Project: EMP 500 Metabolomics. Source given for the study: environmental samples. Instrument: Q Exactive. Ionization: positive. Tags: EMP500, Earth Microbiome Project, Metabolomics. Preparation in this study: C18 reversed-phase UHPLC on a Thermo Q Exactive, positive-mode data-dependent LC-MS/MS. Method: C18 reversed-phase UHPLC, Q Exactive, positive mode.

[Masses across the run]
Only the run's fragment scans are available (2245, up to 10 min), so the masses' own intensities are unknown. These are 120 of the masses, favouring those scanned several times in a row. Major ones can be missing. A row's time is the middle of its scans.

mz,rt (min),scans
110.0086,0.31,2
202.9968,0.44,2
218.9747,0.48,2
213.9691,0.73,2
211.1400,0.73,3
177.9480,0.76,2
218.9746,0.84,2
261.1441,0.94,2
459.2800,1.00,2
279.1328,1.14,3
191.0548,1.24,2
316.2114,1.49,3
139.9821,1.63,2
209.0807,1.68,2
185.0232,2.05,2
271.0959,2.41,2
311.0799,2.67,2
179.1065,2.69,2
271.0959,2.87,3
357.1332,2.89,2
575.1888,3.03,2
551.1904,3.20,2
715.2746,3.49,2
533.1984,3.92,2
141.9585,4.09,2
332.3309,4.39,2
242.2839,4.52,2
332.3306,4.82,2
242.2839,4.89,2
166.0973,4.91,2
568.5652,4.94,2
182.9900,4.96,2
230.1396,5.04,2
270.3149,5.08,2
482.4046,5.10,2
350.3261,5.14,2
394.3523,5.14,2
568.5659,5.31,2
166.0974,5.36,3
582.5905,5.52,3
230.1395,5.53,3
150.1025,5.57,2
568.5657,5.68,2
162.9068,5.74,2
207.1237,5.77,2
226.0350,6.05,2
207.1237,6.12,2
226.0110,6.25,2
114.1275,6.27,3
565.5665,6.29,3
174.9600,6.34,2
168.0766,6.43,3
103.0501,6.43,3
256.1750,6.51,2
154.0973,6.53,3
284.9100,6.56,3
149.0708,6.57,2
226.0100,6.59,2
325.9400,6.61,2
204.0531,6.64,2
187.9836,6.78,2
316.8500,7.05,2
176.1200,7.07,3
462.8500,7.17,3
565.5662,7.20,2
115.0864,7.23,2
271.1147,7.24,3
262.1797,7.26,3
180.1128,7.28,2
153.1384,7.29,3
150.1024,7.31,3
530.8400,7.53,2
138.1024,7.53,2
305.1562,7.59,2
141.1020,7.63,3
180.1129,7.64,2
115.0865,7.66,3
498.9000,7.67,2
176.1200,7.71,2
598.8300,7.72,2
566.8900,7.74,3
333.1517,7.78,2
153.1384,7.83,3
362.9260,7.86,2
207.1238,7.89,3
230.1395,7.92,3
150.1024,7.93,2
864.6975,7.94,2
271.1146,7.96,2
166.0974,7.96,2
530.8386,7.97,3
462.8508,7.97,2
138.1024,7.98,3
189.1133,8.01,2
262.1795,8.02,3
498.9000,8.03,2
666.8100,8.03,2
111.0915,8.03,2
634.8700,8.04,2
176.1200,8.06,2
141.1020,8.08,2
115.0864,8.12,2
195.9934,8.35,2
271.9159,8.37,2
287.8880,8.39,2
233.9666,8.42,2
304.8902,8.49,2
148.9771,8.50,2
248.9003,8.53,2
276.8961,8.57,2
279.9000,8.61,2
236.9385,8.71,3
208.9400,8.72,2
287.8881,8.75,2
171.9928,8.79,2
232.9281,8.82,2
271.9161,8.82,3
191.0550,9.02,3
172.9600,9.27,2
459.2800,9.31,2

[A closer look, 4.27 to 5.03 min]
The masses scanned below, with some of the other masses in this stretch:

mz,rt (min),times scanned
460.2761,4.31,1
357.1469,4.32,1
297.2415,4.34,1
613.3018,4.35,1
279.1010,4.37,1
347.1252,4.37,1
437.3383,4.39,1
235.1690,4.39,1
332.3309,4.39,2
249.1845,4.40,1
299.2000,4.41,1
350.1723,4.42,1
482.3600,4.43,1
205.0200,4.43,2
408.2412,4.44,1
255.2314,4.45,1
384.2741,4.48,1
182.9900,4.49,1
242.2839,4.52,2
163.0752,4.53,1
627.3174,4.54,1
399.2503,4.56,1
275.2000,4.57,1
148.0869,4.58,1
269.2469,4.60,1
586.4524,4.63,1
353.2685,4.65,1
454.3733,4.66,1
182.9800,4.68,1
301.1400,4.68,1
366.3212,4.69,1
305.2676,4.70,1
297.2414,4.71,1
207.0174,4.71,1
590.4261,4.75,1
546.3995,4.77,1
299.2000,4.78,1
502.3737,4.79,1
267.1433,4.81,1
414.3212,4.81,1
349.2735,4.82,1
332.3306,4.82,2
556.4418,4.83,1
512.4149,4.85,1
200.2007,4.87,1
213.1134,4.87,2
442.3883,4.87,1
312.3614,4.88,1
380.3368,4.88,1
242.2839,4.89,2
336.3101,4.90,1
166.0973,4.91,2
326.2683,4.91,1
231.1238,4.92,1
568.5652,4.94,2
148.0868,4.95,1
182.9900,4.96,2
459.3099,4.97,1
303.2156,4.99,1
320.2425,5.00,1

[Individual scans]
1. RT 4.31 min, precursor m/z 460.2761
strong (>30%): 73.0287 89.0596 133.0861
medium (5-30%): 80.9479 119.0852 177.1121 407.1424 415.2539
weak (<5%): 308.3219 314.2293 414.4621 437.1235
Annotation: C19H42NO11+; most likely C19H38O11 as [M+NH4]+. No structure assigned. Class: Carboxylic acids and derivatives.
Ranked candidates for C19H38O11 [M+NH4]+:
O=COCCOCCOCCOCCOCCOCCOCCOCCOCCO (in silico), p=0.21
other, p=0.79
Fragment ions:
73.0287 = C3H5O2+
89.0596 = C4H9O2+
119.0852 = C9H11+
133.0861 = C6H13O3+
177.1121 = C8H17O4+
415.2539 = C18H39O10+ (loss of CH3NO)

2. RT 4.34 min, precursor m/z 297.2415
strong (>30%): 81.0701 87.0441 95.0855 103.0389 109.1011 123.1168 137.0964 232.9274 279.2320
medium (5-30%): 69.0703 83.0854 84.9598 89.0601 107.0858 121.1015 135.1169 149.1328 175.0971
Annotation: Ion formula probably C18H33O3+.
Fragment ions:
69.0703 = C5H9+
81.0701 = C6H9+
83.0854 = C6H11+
87.0441 = C4H7O2+
95.0855 = C7H11+
103.0389 = C4H7O3+
107.0858 = C8H11+
109.1011 = C8H13+
121.1015 = C9H13+
123.1168 = C9H15+
135.1169 = C10H15+
137.0964 = C9H13O+
149.1328 = C11H17+
279.2320 = C18H31O2+ (loss of H2O)

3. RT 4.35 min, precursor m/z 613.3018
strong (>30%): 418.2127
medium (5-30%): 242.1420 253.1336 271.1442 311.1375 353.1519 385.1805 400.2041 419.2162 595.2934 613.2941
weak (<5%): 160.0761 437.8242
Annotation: C35H41N4O6+; most likely C35H40N4O6 as [M+H]+. No structure assigned. Class: Tetrapyrroles and derivatives.
Fragment ions:
160.0761 = C10H10NO+
253.1336 = C16H17N2O+
271.1442 = C16H19N2O2+
311.1375 = C18H19N2O3+
385.1805 = C26H25O3+
418.2127 = C25H28N3O3+
595.2934 = C35H39N4O5+ (loss of H2O)

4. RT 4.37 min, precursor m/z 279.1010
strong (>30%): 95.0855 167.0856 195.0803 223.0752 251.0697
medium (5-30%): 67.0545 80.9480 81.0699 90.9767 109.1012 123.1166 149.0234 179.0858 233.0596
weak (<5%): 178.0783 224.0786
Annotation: Ion formula probably C18H15O3+.
Fragment ions:
67.0545 = C5H7+
81.0699 = C6H9+
149.0234 = C8H5O3+
167.0856 = C13H11+
179.0858 = C14H11+
195.0803 = C14H11O+ (loss of C4H4O2)
223.0752 = C15H11O2+ (loss of C3H4O)
233.0596 = C16H9O2+ (loss of C2H6O)
251.0697 = C16H11O3+ (loss of C2H4)

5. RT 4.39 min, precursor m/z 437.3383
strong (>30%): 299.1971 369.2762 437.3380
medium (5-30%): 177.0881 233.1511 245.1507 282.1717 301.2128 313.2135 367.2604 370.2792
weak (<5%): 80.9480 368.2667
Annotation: Precursor loses C5H8 to 369.2762. Ranked ion formulas (unconfirmed): C25H45N2O4+ 0.11. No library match.

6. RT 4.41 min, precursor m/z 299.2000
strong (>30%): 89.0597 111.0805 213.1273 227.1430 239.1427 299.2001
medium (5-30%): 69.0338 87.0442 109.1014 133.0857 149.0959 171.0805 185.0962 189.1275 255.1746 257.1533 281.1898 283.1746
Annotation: The ion is C20H27O2+.
Fragment ions:
69.0338 = C4H5O+
87.0442 = C4H7O2+
109.1014 = C8H13+
111.0805 = C7H11O+
149.0959 = C10H13O+
171.0805 = C12H11O+
185.0962 = C13H13O+
189.1275 = C13H17O+
213.1273 = C15H17O+ (loss of C5H10O)
227.1430 = C16H19O+ (loss of C4H8O)
239.1427 = C17H19O+ (loss of C3H8O)
255.1746 = C18H23O+ (loss of C2H4O)
257.1533 = C17H21O2+ (loss of C3H6)
281.1898 = C20H25O+ (loss of H2O)
299.2001 = C20H27O2+ (precursor)

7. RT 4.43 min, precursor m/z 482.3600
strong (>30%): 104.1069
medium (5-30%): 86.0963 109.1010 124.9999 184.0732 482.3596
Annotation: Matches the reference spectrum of LPC O-16:0: C24H52NO6P, ion [M+H]+. Belongs to ether lysophosphatidylcholine.
Fragment ions:
86.0963 = C5H12N+
104.1069 = C5H14NO+
124.9999 = C2H6O4P+
184.0732 = C5H15NO4P+
482.3596 = C24H53NO6P+ (precursor)

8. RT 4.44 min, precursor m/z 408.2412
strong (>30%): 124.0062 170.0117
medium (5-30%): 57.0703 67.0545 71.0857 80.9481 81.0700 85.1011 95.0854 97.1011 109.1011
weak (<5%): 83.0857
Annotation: C19H38NO6S+; most likely C19H37NO6S as [M+H]+. No structure assigned. Class: Carboxylic acids and derivatives.
Ranked candidates for C19H37NO6S [M+H]+:
CCCCCCCCCCCCCCCC(=O)NC(CS(=O)(=O)O)C(=O)O (in silico), p=0.21
other, p=0.79
Fragment ions:
57.0703 = C4H9+
67.0545 = C5H7+
71.0857 = C5H11+
81.0700 = C6H9+
83.0857 = C6H11+
85.1011 = C6H13+
95.0854 = C7H11+
97.1011 = C7H13+
109.1011 = C8H13+
124.0062 = C2H6NO3S+
170.0117 = C3H8NO5S+

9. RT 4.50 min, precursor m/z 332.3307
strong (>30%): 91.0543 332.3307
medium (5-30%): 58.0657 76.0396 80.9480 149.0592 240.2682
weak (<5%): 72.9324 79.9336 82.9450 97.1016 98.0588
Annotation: [M]+ of C23H42N: Benzyl-dimethyl-tetradecylammonium, CCCCCCCCCCCCCC[N+](C)(C)Cc1ccccc1, or an isomer much like it. Class: Benzene and substituted derivatives.
Fragment ions:
58.0657 = C3H8N+
91.0543 = C7H7+
97.1016 = C7H13+
240.2682 = C16H34N+ (loss of C7H8)
332.3307 = C23H42N+ (precursor)

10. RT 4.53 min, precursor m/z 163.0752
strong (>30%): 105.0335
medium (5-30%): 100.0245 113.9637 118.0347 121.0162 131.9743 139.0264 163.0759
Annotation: The ion is C10H11O2+. Possibly formed in the source.
Fragment ions:
105.0335 = C7H5O+ (loss of C3H6O)
163.0759 = C10H11O2+ (precursor)

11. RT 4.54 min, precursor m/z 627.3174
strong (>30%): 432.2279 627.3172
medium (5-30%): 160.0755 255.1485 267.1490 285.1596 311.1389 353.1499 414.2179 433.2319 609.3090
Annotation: Ion formula probably C36H43N4O6+.
Fragment ions:
160.0755 = C10H10NO+
255.1485 = C16H19N2O+
267.1490 = C17H19N2O+
285.1596 = C17H21N2O2+
311.1389 = C18H19N2O3+
353.1499 = C20H21N2O4+
414.2179 = C26H28N3O2+
432.2279 = C26H30N3O3+
609.3090 = C36H41N4O5+ (loss of H2O)
627.3172 = C36H43N4O6+ (precursor)

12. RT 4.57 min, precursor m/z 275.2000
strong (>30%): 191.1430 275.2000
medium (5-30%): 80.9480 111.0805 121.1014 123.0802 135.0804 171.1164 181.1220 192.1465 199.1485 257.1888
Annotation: The ion is C18H27O2+.
Fragment ions:
111.0805 = C7H11O+
121.1014 = C9H13+
123.0802 = C8H11O+
135.0804 = C9H11O+
171.1164 = C13H15+
181.1220 = C11H17O2+ (loss of C7H10)
191.1430 = C13H19O+ (loss of C5H8O)
199.1485 = C15H19+ (loss of C3H8O2)
257.1888 = C18H25O+ (loss of H2O)
275.2000 = C18H27O2+ (precursor)

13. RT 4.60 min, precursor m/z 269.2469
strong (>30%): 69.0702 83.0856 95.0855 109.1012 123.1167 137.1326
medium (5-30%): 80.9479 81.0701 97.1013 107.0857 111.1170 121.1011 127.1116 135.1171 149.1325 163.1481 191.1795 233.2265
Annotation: C17H33O2+; most likely C17H32O2 as [M+H]+. No structure assigned.
Ranked candidates for C17H32O2 [M+H]+:
CC(O)CC1C(C)(O)CCC2C(C)(C)CCCC21C, p=0.16
other, p=0.84
Fragment ions:
69.0702 = C5H9+
81.0701 = C6H9+
83.0856 = C6H11+
95.0855 = C7H11+
97.1013 = C7H13+
107.0857 = C8H11+
109.1012 = C8H13+
111.1170 = C8H15+
121.1011 = C9H13+
123.1167 = C9H15+
127.1116 = C8H15O+
135.1171 = C10H15+
137.1326 = C10H17+
191.1795 = C14H23+
233.2265 = C17H29+ (loss of 2 H2O)

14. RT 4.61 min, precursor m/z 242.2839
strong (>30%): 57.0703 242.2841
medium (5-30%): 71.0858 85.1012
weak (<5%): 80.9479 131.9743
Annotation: The ion is C16H36N+. Class: Organonitrogen compounds.
Fragment ions:
57.0703 = C4H9+
71.0858 = C5H11+
85.1012 = C6H13+
242.2841 = C16H36N+ (precursor)

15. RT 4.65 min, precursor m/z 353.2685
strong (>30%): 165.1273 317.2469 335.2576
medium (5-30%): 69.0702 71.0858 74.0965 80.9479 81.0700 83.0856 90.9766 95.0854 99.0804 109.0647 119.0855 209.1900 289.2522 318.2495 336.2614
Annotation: C21H37O4+; most likely C21H36O4 as [M+H]+. No structure assigned.
Fragment ions:
69.0702 = C5H9+
71.0858 = C5H11+
81.0700 = C6H9+
83.0856 = C6H11+
95.0854 = C7H11+
99.0804 = C6H11O+
109.0647 = C7H9O+
119.0855 = C9H11+
165.1273 = C11H17O+
209.1900 = C14H25O+
289.2522 = C20H33O+ (loss of CH2O2 + H2O)
317.2469 = C21H33O2+ (loss of 2 H2O)
335.2576 = C21H35O3+ (loss of H2O)

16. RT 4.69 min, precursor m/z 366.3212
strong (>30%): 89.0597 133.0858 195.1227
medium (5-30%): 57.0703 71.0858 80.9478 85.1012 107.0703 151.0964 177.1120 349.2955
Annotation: C19H44NO5+; most likely C19H40O5 as [M+NH4]+. No structure assigned. Class: Organooxygen compounds.
Ranked candidates for C19H40O5 [M+NH4]+:
2-[2-[2-(2-undecoxyethoxy)ethoxy]ethoxy]ethanol, CCCCCCCCCCCOCCOCCOCCOCCO, p=0.49
other, p=0.51
Fragment ions:
57.0703 = C4H9+
71.0858 = C5H11+
85.1012 = C6H13+
107.0703 = C4H11O3+
151.0964 = C6H15O4+
195.1227 = C8H19O5+
349.2955 = C19H41O5+ (loss of NH3)

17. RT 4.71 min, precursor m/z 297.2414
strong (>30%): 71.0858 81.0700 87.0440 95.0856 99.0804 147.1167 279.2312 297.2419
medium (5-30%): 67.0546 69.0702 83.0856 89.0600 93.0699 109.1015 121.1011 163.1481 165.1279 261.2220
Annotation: The ion is C18H33O3+.
Fragment ions:
67.0546 = C5H7+
69.0702 = C5H9+
71.0858 = C5H11+
81.0700 = C6H9+
83.0856 = C6H11+
87.0440 = C4H7O2+
93.0699 = C7H9+
95.0856 = C7H11+
99.0804 = C6H11O+
109.1015 = C8H13+
121.1011 = C9H13+
147.1167 = C11H15+
163.1481 = C12H19+
165.1279 = C11H17O+
261.2220 = C18H29O+ (loss of 2 H2O)
279.2312 = C18H31O2+ (loss of H2O)
297.2419 = C18H33O3+ (precursor)

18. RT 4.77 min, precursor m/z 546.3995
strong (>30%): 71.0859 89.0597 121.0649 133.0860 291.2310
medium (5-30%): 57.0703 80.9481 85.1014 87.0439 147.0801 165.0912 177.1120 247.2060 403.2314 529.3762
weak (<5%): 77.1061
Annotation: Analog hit: Nonoxynol-9 | CCCCCCCCCc1ccc(OCCOCCOCCOCCOCCOCCOCCOCCOCCO)cc1 | [M+NH4]+ | delta -88.0524 | -C4H8O2. Formula C29H52O8, [M+NH4]+. The link is tentative.
Fragment ions:
57.0703 = C4H9+
71.0859 = C5H11+
85.1014 = C6H13+
87.0439 = C4H7O2+
121.0649 = C8H9O+
147.0801 = C10H11O+
165.0912 = C10H13O2+
247.2060 = C17H27O+
291.2310 = C19H31O2+
403.2314 = C20H35O8+
529.3762 = C29H53O8+ (loss of NH3)

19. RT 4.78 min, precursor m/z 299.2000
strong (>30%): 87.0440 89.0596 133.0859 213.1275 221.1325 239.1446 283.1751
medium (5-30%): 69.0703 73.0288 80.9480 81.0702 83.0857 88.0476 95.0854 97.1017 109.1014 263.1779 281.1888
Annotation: The ion is C20H27O2+.
Fragment ions:
69.0703 = C5H9+
73.0288 = C3H5O2+
81.0702 = C6H9+
83.0857 = C6H11+
87.0440 = C4H7O2+
95.0854 = C7H11+
97.1017 = C7H13+
109.1014 = C8H13+
213.1275 = C15H17O+ (loss of C5H10O)
221.1325 = C17H17+
263.1779 = C20H23+ (loss of 2 H2O)
281.1888 = C20H25O+ (loss of H2O)

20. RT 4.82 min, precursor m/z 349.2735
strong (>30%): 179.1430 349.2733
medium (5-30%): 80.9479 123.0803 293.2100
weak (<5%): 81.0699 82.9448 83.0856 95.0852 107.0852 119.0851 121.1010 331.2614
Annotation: The ion is C22H37O3+.
Fragment ions:
81.0699 = C6H9+
83.0856 = C6H11+
95.0852 = C7H11+
107.0852 = C8H11+
119.0851 = C9H11+
121.1010 = C9H13+
123.0803 = C8H11O+
179.1430 = C12H19O+
293.2100 = C18H29O3+ (loss of C4H8)
331.2614 = C22H35O2+ (loss of H2O)
349.2733 = C22H37O3+ (precursor)

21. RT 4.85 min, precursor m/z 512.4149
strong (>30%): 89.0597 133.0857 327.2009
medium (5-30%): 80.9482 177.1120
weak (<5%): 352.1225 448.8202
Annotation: C26H58NO8+; most likely C26H54O8 as [M+NH4]+. No structure assigned. Class: Organooxygen compounds.
Fragment ions:
89.0597 = C4H9O2+
133.0857 = C6H13O3+
177.1120 = C8H17O4+
327.2009 = C14H31O8+

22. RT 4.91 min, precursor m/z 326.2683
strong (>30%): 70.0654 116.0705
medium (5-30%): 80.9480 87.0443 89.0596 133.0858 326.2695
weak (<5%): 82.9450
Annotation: The ion is C19H36NO3+. Class: Carboxylic acids and derivatives.
Fragment ions:
70.0654 = C4H8N+
87.0443 = C4H7O2+
116.0705 = C5H10NO2+
326.2695 = C19H36NO3+ (precursor)

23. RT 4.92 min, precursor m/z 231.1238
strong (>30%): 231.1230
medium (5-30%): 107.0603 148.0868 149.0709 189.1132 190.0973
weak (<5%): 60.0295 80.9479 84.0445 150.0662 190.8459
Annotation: The ion is C12H15N4O+.
Fragment ions:
84.0445 = C4H6NO+
107.0603 = C6H7N2+
148.0868 = C8H10N3+ (loss of C4H5NO)
149.0709 = C8H9N2O+ (loss of C4H6N2)
150.0662 = C7H8N3O+ (loss of C5H7N)
189.1132 = C10H13N4+ (loss of C2H2O)
190.0973 = C10H12N3O+ (loss of C2H3N)
231.1230 = C12H15N4O+ (precursor)

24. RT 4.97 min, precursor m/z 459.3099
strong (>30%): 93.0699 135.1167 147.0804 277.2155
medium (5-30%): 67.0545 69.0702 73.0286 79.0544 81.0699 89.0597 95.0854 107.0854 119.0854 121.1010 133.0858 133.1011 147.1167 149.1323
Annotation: The ion is C28H43O5+.
Fragment ions:
67.0545 = C5H7+
69.0702 = C5H9+
73.0286 = C3H5O2+
79.0544 = C6H7+
81.0699 = C6H9+
93.0699 = C7H9+
95.0854 = C7H11+
107.0854 = C8H11+
119.0854 = C9H11+
121.1010 = C9H13+
133.1011 = C10H13+
135.1167 = C10H15+
147.0804 = C10H11O+
147.1167 = C11H15+
149.1323 = C11H17+
277.2155 = C18H29O2+

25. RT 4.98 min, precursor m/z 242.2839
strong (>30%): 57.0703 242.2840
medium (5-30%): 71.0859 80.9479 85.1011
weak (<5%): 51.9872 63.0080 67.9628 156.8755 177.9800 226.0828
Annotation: The ion is C16H36N+. Class: Organonitrogen compounds.
Fragment ions:
57.0703 = C4H9+
71.0859 = C5H11+
85.1011 = C6H13+
242.2840 = C16H36N+ (precursor)

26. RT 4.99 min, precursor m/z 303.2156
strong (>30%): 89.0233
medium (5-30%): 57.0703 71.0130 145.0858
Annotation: [M+H]+ of C16H30O5; best candidate, uncertain: dibutyl 2-butoxybutanedioate, CCCCOC(=O)CC(OCCCC)C(=O)OCCCC.
Ranked candidates for C16H30O5 [M+H]+:
dibutyl 2-butoxybutanedioate, CCCCOC(=O)CC(OCCCC)C(=O)OCCCC, p=0.60
bis(2-methylpropyl) 2-(2-methylpropoxy)butanedioate, CC(C)COC(=O)CC(OCC(C)C)C(=O)OCC(C)C, p=0.09
other, p=0.31
Fragment ions:
57.0703 = C4H9+
71.0130 = C3H3O2+
89.0233 = C3H5O3+
145.0858 = C7H13O3+

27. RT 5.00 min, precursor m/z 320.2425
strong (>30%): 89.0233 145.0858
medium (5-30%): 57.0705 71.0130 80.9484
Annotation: Elutes with scan 26, and together they fit one molecule, C16H30O5, as [M+H]+ there and [M+NH4]+ here. The ion is then C16H34NO5+.
Fragment ions:
57.0705 = C4H9+
71.0130 = C3H3O2+
89.0233 = C3H5O3+
145.0858 = C7H13O3+

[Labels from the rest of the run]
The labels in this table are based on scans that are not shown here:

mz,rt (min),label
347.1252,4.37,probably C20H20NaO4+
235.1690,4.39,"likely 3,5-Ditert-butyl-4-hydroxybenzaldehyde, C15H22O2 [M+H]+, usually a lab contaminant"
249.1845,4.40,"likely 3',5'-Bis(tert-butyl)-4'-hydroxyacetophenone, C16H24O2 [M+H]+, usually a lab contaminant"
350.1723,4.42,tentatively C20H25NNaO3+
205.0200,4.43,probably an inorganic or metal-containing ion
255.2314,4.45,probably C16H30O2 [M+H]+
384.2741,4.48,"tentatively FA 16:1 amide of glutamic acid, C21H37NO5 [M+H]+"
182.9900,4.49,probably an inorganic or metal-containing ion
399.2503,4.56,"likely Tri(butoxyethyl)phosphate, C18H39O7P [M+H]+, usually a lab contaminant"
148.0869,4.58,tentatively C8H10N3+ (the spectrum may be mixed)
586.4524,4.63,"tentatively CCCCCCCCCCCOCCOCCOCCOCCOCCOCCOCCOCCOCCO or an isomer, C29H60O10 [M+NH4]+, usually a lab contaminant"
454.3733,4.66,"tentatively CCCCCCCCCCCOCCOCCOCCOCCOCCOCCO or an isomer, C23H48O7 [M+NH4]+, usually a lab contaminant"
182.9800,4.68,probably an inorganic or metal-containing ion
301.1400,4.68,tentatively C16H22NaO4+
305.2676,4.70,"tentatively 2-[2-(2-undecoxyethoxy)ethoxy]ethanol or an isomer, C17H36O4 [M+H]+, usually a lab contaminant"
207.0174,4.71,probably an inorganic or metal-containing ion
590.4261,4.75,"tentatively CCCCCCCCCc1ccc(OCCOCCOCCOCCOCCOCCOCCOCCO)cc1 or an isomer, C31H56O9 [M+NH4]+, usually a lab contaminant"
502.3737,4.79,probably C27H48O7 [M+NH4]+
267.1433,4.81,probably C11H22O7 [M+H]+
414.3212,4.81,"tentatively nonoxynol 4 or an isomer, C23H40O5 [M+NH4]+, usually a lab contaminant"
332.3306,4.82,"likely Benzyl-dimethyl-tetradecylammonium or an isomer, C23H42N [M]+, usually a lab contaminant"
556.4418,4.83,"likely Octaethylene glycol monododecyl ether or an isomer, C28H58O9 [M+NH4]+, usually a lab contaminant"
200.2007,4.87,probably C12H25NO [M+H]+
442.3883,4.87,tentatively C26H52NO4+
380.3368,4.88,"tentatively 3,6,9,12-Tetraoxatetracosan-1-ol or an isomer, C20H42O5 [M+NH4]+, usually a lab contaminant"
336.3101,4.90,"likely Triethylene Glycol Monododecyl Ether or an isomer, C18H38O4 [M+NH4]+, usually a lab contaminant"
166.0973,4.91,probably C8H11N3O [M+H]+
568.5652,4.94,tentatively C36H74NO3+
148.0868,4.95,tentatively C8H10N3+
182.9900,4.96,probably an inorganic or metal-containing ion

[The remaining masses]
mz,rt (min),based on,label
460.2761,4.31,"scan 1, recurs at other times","probably C19H38O11 [M+NH4]+ (perhaps background, or a peak's tail)"
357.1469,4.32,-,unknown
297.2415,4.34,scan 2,tentatively C18H33O3+
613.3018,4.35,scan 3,probably C35H40N4O6 [M+H]+
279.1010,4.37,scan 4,tentatively C18H15O3+
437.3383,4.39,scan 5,unknown
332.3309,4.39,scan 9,"Benzyl-dimethyl-tetradecylammonium or an isomer, C23H42N [M]+, usually a lab contaminant"
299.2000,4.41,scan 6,C20H27O2+
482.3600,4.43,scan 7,"putatively LPC O-16:0, C24H52NO6P [M+H]+"
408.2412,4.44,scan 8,probably C19H37NO6S [M+H]+
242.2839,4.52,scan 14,C16H36N+
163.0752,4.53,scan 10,C10H11O2+
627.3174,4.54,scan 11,tentatively C36H43N4O6+
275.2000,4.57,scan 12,C18H27O2+
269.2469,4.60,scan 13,probably C17H32O2 [M+H]+
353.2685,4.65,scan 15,probably C21H36O4 [M+H]+
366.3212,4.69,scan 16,"probably C19H40O5 [M+NH4]+, in a PEG-type series, so probably a contaminant"
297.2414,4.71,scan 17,C18H33O3+
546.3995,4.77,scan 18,probably C29H52O8 [M+NH4]+
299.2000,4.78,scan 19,C20H27O2+
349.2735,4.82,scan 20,C22H37O3+
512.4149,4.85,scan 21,probably C26H54O8 [M+NH4]+
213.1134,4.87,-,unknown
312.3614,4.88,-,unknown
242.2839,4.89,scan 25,C16H36N+
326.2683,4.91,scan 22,C19H36NO3+
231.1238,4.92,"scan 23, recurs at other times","C12H15N4O+ (perhaps background, or a peak's tail)"
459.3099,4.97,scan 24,C28H43O5+
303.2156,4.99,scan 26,"tentatively dibutyl 2-butoxybutanedioate, C16H30O5 [M+H]+, usually a lab contaminant"
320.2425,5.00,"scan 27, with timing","probably [M+NH4]+ of the molecule that gives 303.2156 (tentatively dibutyl 2-butoxybutanedioate), usually a lab contaminant"

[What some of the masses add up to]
- At 4.99 min, 2 masses probably come from one molecule, tentatively dibutyl 2-butoxybutanedioate (C16H30O5), usually a lab contaminant: 303.2156 [M+H]+ and 320.2425 [M+NH4]+.